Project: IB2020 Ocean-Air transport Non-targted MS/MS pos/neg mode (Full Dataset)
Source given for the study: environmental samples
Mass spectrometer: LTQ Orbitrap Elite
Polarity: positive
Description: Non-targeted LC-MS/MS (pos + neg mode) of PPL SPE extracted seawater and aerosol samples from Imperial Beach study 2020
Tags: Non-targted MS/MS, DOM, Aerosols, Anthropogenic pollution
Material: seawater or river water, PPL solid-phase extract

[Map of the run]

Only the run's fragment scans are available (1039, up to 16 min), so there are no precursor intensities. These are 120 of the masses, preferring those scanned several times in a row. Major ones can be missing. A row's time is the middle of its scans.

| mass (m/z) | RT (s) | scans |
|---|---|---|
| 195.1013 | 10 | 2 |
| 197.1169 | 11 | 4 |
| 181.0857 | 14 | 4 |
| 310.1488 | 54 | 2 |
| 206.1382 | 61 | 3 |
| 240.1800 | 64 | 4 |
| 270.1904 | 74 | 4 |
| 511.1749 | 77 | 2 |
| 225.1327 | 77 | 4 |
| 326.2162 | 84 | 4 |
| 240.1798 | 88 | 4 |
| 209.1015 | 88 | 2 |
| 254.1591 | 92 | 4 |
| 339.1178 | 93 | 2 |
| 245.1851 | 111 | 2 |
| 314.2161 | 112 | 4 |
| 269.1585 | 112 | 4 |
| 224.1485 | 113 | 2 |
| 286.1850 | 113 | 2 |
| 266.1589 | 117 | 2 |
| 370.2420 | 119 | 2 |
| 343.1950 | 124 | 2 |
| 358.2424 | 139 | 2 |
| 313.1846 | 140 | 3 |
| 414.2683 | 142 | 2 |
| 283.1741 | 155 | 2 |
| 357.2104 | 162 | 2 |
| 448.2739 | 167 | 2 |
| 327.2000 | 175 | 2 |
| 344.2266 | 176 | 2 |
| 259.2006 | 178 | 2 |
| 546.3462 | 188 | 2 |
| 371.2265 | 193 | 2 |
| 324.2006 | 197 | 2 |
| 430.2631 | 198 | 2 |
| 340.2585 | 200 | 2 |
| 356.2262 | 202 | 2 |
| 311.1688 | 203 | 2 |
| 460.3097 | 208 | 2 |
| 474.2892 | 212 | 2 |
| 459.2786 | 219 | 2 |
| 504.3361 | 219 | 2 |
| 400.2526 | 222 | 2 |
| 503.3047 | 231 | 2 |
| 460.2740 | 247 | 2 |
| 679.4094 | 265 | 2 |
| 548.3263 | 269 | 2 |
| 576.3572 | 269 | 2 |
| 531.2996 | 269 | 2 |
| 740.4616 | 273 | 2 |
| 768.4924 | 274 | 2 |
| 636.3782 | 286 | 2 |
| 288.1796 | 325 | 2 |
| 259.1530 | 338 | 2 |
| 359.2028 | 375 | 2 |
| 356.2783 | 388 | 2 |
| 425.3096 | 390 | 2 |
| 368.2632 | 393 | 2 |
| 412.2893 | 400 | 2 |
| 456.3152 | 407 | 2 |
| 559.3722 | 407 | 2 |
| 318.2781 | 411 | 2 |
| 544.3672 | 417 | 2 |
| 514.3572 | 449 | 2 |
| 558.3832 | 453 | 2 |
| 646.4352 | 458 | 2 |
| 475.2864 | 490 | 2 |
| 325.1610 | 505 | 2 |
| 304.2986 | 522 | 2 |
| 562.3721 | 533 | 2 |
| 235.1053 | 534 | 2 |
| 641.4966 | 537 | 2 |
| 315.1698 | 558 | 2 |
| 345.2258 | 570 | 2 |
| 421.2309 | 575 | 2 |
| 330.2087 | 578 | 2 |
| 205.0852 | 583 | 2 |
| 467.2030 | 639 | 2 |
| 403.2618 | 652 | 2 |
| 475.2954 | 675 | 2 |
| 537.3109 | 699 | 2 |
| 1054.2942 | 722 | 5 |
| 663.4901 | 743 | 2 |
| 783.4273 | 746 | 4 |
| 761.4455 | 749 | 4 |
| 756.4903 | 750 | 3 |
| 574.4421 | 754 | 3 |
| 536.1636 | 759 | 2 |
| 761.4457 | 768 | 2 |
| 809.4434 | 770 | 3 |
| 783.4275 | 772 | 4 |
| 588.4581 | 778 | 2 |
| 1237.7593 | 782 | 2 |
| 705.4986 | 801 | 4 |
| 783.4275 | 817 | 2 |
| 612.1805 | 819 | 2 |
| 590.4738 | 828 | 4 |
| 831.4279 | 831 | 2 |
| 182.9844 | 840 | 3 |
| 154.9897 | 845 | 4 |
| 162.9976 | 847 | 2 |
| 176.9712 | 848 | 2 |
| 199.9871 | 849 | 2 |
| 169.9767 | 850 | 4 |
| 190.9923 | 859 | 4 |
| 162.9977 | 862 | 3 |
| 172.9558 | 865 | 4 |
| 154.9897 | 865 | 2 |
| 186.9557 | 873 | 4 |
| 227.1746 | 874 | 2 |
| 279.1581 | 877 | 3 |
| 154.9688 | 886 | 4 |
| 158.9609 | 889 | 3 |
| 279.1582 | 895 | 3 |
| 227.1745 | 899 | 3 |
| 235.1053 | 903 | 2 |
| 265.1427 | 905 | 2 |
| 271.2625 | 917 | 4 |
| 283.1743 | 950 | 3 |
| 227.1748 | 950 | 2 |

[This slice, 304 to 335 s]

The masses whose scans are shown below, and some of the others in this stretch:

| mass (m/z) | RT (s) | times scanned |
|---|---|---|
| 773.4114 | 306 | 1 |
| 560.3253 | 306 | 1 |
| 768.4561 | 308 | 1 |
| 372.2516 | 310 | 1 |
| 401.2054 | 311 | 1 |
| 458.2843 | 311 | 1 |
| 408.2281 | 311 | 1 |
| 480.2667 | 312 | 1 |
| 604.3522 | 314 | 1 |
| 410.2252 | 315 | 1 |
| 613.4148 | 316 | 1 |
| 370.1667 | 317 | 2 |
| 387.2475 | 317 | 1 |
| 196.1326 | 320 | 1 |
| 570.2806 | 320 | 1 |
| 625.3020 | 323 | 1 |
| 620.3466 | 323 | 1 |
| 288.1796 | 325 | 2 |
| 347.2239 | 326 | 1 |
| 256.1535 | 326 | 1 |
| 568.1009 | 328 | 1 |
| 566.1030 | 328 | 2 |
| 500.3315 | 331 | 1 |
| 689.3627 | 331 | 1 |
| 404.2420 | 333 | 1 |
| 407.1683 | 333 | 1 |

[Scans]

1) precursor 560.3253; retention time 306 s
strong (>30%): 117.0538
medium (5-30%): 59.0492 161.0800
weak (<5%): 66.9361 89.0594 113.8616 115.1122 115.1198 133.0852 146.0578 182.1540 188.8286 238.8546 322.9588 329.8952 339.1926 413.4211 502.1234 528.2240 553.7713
C24H50NO13+; most likely C24H46O13 as [M+NH4]+. No structure assigned. A better scan would help confirm this.
Candidates for C24H46O13 [M+NH4]+, with the chance of each: 9% CCOC(=O)CCOCCOCCOCCOCCOCCOCCOCCOCCOCC(=O)OC; 4% COC(=O)CCCOCCOCCOCCOCCOCCOCCOCCOCCOCC(=O)OC (in silico); 3% COC(=O)COCCOCCOCCOCCOCCOCCOCCOCCOCCOCC(C)=O (in silico); 84% other

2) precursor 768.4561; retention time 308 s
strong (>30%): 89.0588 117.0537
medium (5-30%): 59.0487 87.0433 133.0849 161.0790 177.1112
Fragments: 161.0790 C7H13O4+, 133.0849 C6H13O3+, 117.0537 C5H9O3+, 89.0588 C4H9O2+, 87.0433 C4H7O2+, 59.0487 C3H7O+. Tentatively COC(=O)COCCOCCOCCOCCOCCOCCOCCOCCOCCOCCOCCOCCOCCOCCOCCO (C33H66O18, [M+NH4]+).
Candidates for C33H66O18 [M+NH4]+, with the chance of each: 52% COC(=O)COCCOCCOCCOCCOCCOCCOCCOCCOCCOCCOCCOCCOCCOCCOCCO; 9% O=C(O)CCOCCOCCOCCOCCOCCOCCOCCOCCOCCOCCOCCOCCOCCOCCOCCO; 39% other

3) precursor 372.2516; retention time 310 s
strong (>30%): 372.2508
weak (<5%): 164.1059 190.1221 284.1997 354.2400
Mass differences fit H2O to 354.2400. Fragments: 354.2400 C23H32NO2+, 164.1059 C10H14NO+. C23H34NO3+; most likely C23H33NO3 as [M+H]+. No structure assigned.

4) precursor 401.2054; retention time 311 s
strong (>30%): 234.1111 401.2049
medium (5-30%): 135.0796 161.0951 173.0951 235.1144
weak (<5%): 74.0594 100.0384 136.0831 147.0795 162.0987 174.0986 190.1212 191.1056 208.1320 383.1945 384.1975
C22H29N2O5+; most likely C22H28N2O5 as [M+H]+. No structure assigned.
Candidates for C22H28N2O5 [M+H]+, with the chance of each: 20% CC(Cc1ccc(OCC2CNC(=O)O2)cc1)NCC(O)COc1ccccc1 (in silico); 80% other

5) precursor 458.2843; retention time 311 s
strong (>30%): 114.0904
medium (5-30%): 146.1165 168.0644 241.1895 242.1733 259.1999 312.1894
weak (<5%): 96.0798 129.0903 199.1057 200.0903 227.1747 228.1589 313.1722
Assigned product ions: 259.1999 C13H27N2O3+, 242.1733 C13H24NO3+, 114.0904 C6H12NO+. Tentative composition C22H40N3O7+.

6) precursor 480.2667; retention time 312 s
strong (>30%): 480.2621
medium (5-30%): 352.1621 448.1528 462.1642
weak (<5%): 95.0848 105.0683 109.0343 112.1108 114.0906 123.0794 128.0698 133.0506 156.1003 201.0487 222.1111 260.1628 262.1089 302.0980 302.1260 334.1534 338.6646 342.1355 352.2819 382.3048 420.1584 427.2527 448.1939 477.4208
Low-mass fragments fit 128.0698 C6H10NO2+, 123.0794 C8H11O+, 114.0906 C6H12NO+, 95.0848 C7H11+. No formula scored well. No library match.

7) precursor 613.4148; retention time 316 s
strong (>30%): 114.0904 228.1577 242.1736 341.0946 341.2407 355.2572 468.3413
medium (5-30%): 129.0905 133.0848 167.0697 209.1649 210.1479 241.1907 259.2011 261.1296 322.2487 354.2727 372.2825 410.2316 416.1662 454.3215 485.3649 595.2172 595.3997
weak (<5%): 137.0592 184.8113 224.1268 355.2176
C31H57N4O8+; most likely C31H56N4O8 as [M+H]+. No structure assigned. Likely class: Fatty Acyls.

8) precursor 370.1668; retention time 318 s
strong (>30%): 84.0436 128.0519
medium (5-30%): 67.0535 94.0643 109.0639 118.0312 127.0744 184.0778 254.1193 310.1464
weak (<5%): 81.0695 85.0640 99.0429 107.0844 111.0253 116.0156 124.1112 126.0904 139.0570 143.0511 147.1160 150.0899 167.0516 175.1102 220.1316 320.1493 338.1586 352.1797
Fragment formulas: 128.0519 C6H10NS+, 84.0436 C4H6NO+. C18H28NO5S+; most likely C18H27NO5S as [M+H]+. No structure assigned.

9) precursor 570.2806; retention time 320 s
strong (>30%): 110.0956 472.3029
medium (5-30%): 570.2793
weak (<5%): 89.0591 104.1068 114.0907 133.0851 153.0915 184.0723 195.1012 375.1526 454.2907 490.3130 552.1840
Mass differences fit H3PO4 to 472.3029. Tentatively the lipid LPS 22:6 (C28H44NO9P, [M+H]+). The call may need more than this one scan.

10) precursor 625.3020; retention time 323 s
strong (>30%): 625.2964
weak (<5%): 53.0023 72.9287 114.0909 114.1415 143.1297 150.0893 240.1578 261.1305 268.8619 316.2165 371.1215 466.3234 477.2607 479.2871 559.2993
The ion is C26H50NaO15+. Another ion of the same compound would help confirm this.

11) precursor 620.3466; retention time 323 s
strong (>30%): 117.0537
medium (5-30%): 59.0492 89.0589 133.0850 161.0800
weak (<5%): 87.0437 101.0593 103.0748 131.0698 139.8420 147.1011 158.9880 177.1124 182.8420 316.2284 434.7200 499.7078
Assigned product ions: 161.0800 C7H13O4+, 133.0850 C6H13O3+, 117.0537 C5H9O3+, 89.0589 C4H9O2+. C26H54NO15+; most likely C26H50O15 as [M+NH4]+. No structure assigned.
Candidates for C26H50O15 [M+NH4]+, with the chance of each: 45% COC(=O)COCCOCCOCCOCCOCCOCCOCCOCCOCCOCCOCC(=O)OC; 24% O=C(O)CCOCCOCCOCCOCCOCCOCCOCCOCCOCCOCCOCCC(=O)O; 31% other

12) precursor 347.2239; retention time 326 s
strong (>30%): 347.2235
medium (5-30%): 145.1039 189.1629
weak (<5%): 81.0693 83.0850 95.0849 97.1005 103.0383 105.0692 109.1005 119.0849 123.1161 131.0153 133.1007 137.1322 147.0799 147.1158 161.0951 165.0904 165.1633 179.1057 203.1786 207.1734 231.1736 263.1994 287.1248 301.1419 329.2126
Formula only (level 4): C18H34O4S, [M+H]+.

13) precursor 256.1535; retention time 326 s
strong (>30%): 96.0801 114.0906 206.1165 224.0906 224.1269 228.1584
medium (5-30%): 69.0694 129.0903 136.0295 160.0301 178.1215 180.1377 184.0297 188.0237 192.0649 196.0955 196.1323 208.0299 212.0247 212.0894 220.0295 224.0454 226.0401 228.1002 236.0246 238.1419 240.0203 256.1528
Mass differences fit CO to 228.1584, CH4O to 224.1269, C2H4O2 to 196.1323. Fragments: 228.1584 C12H22NO3+, 224.1269 C12H18NO3+, 114.0906 C6H12NO+. Tentative composition C13H22NO4+.

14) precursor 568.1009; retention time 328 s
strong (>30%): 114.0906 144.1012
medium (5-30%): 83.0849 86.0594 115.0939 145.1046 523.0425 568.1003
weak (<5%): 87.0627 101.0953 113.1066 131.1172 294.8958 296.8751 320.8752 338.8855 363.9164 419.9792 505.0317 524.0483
Low-mass fragments fit 144.1012 C7H14NO2+, 114.0906 C6H12NO+, 86.0594 C4H8NO+, 83.0849 C6H11+. No formula scored well. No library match.

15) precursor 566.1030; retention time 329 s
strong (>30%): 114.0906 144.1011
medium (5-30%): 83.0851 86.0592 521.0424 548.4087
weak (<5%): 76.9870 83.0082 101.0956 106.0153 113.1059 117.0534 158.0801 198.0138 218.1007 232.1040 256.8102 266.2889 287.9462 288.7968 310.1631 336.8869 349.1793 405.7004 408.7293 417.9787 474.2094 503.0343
Low-mass fragments fit 144.1011 C7H14NO2+, 114.0906 C6H12NO+, 86.0592 C4H8NO+, 83.0851 C6H11+. No formula scored well. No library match.

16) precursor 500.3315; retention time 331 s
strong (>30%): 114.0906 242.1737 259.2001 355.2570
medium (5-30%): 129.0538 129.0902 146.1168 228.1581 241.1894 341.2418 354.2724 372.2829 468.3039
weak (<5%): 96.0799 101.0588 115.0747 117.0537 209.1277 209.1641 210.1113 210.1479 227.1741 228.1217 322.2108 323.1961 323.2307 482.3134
Assigned product ions: 355.2570 C19H35N2O4+, 242.1737 C13H24NO3+, 114.0906 C6H12NO+. C25H46N3O7+; most likely C25H45N3O7 as [M+H]+. No structure assigned. Likely class: Fatty Acyls.

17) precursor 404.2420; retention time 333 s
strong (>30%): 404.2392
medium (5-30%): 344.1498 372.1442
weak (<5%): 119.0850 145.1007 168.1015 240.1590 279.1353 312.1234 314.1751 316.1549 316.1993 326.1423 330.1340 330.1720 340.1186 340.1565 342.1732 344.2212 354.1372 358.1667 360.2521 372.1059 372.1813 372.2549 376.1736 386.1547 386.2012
Mass differences fit CO2 to 360.2521, C2H4O2 to 344.2212. Low-mass fragments fit 119.0850 C9H11+. No formula scored well. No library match.

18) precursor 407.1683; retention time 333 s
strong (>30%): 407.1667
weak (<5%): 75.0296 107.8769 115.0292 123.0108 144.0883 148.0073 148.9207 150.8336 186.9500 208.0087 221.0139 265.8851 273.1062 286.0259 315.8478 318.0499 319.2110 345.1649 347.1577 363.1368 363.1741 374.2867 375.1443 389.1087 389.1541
The ion is C21H27O8+. A better scan would help confirm this.

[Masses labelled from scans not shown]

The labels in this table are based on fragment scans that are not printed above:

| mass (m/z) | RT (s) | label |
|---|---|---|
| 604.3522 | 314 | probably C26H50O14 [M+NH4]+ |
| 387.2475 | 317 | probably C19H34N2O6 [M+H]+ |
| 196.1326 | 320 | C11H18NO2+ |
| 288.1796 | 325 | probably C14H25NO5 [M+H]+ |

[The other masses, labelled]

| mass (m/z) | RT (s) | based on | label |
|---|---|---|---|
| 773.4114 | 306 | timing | probably [M+Na]+ of the molecule that gives 768.4561 (C33H66O18), usually a lab contaminant |
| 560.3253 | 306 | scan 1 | probably C24H46O13 [M+NH4]+ |
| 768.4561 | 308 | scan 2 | tentatively COC(=O)COCCOCCOCCOCCOCCOCCOCCOCCOCCOCCOCCOCCOCCOCCOCCO, C33H66O18 [M+NH4]+, usually a lab contaminant |
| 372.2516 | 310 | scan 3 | probably C23H33NO3 [M+H]+ |
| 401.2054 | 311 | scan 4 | probably C22H28N2O5 [M+H]+ |
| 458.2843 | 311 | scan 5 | tentatively C22H40N3O7+ |
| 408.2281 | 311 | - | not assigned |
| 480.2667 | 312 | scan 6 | not assigned |
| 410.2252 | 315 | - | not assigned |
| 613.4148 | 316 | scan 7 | probably C31H56N4O8 [M+H]+ |
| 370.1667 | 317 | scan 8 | probably C18H27NO5S [M+H]+ |
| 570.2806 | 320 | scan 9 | tentatively LPS 22:6, C28H44NO9P [M+H]+ |
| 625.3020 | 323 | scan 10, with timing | probably [M+Na]+ of the molecule that gives 620.3466 (C26H50O15) |
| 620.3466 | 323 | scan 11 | probably C26H50O15 [M+NH4]+ |
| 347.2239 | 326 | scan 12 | probably C18H34O4S [M+H]+ |
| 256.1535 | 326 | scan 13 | tentatively C13H22NO4+ |
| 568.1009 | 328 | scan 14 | not assigned |
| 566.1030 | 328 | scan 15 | not assigned |
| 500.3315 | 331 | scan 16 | probably C25H45N3O7 [M+H]+ |
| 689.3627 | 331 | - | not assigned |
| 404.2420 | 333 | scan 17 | not assigned |
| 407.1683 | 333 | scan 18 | probably C21H27O8+ |

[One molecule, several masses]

- At 308 s, 2 masses probably come from one molecule, tentatively COC(=O)COCCOCCOCCOCCOCCOCCOCCOCCOCCOCCOCCOCCOCCOCCOCCO (C33H66O18), usually a lab contaminant: 768.4561 [M+NH4]+ and 773.4114 [M+Na]+.
- At 323 s, 2 masses probably come from one molecule, C26H50O15: 620.3466 [M+NH4]+ and 625.3020 [M+Na]+.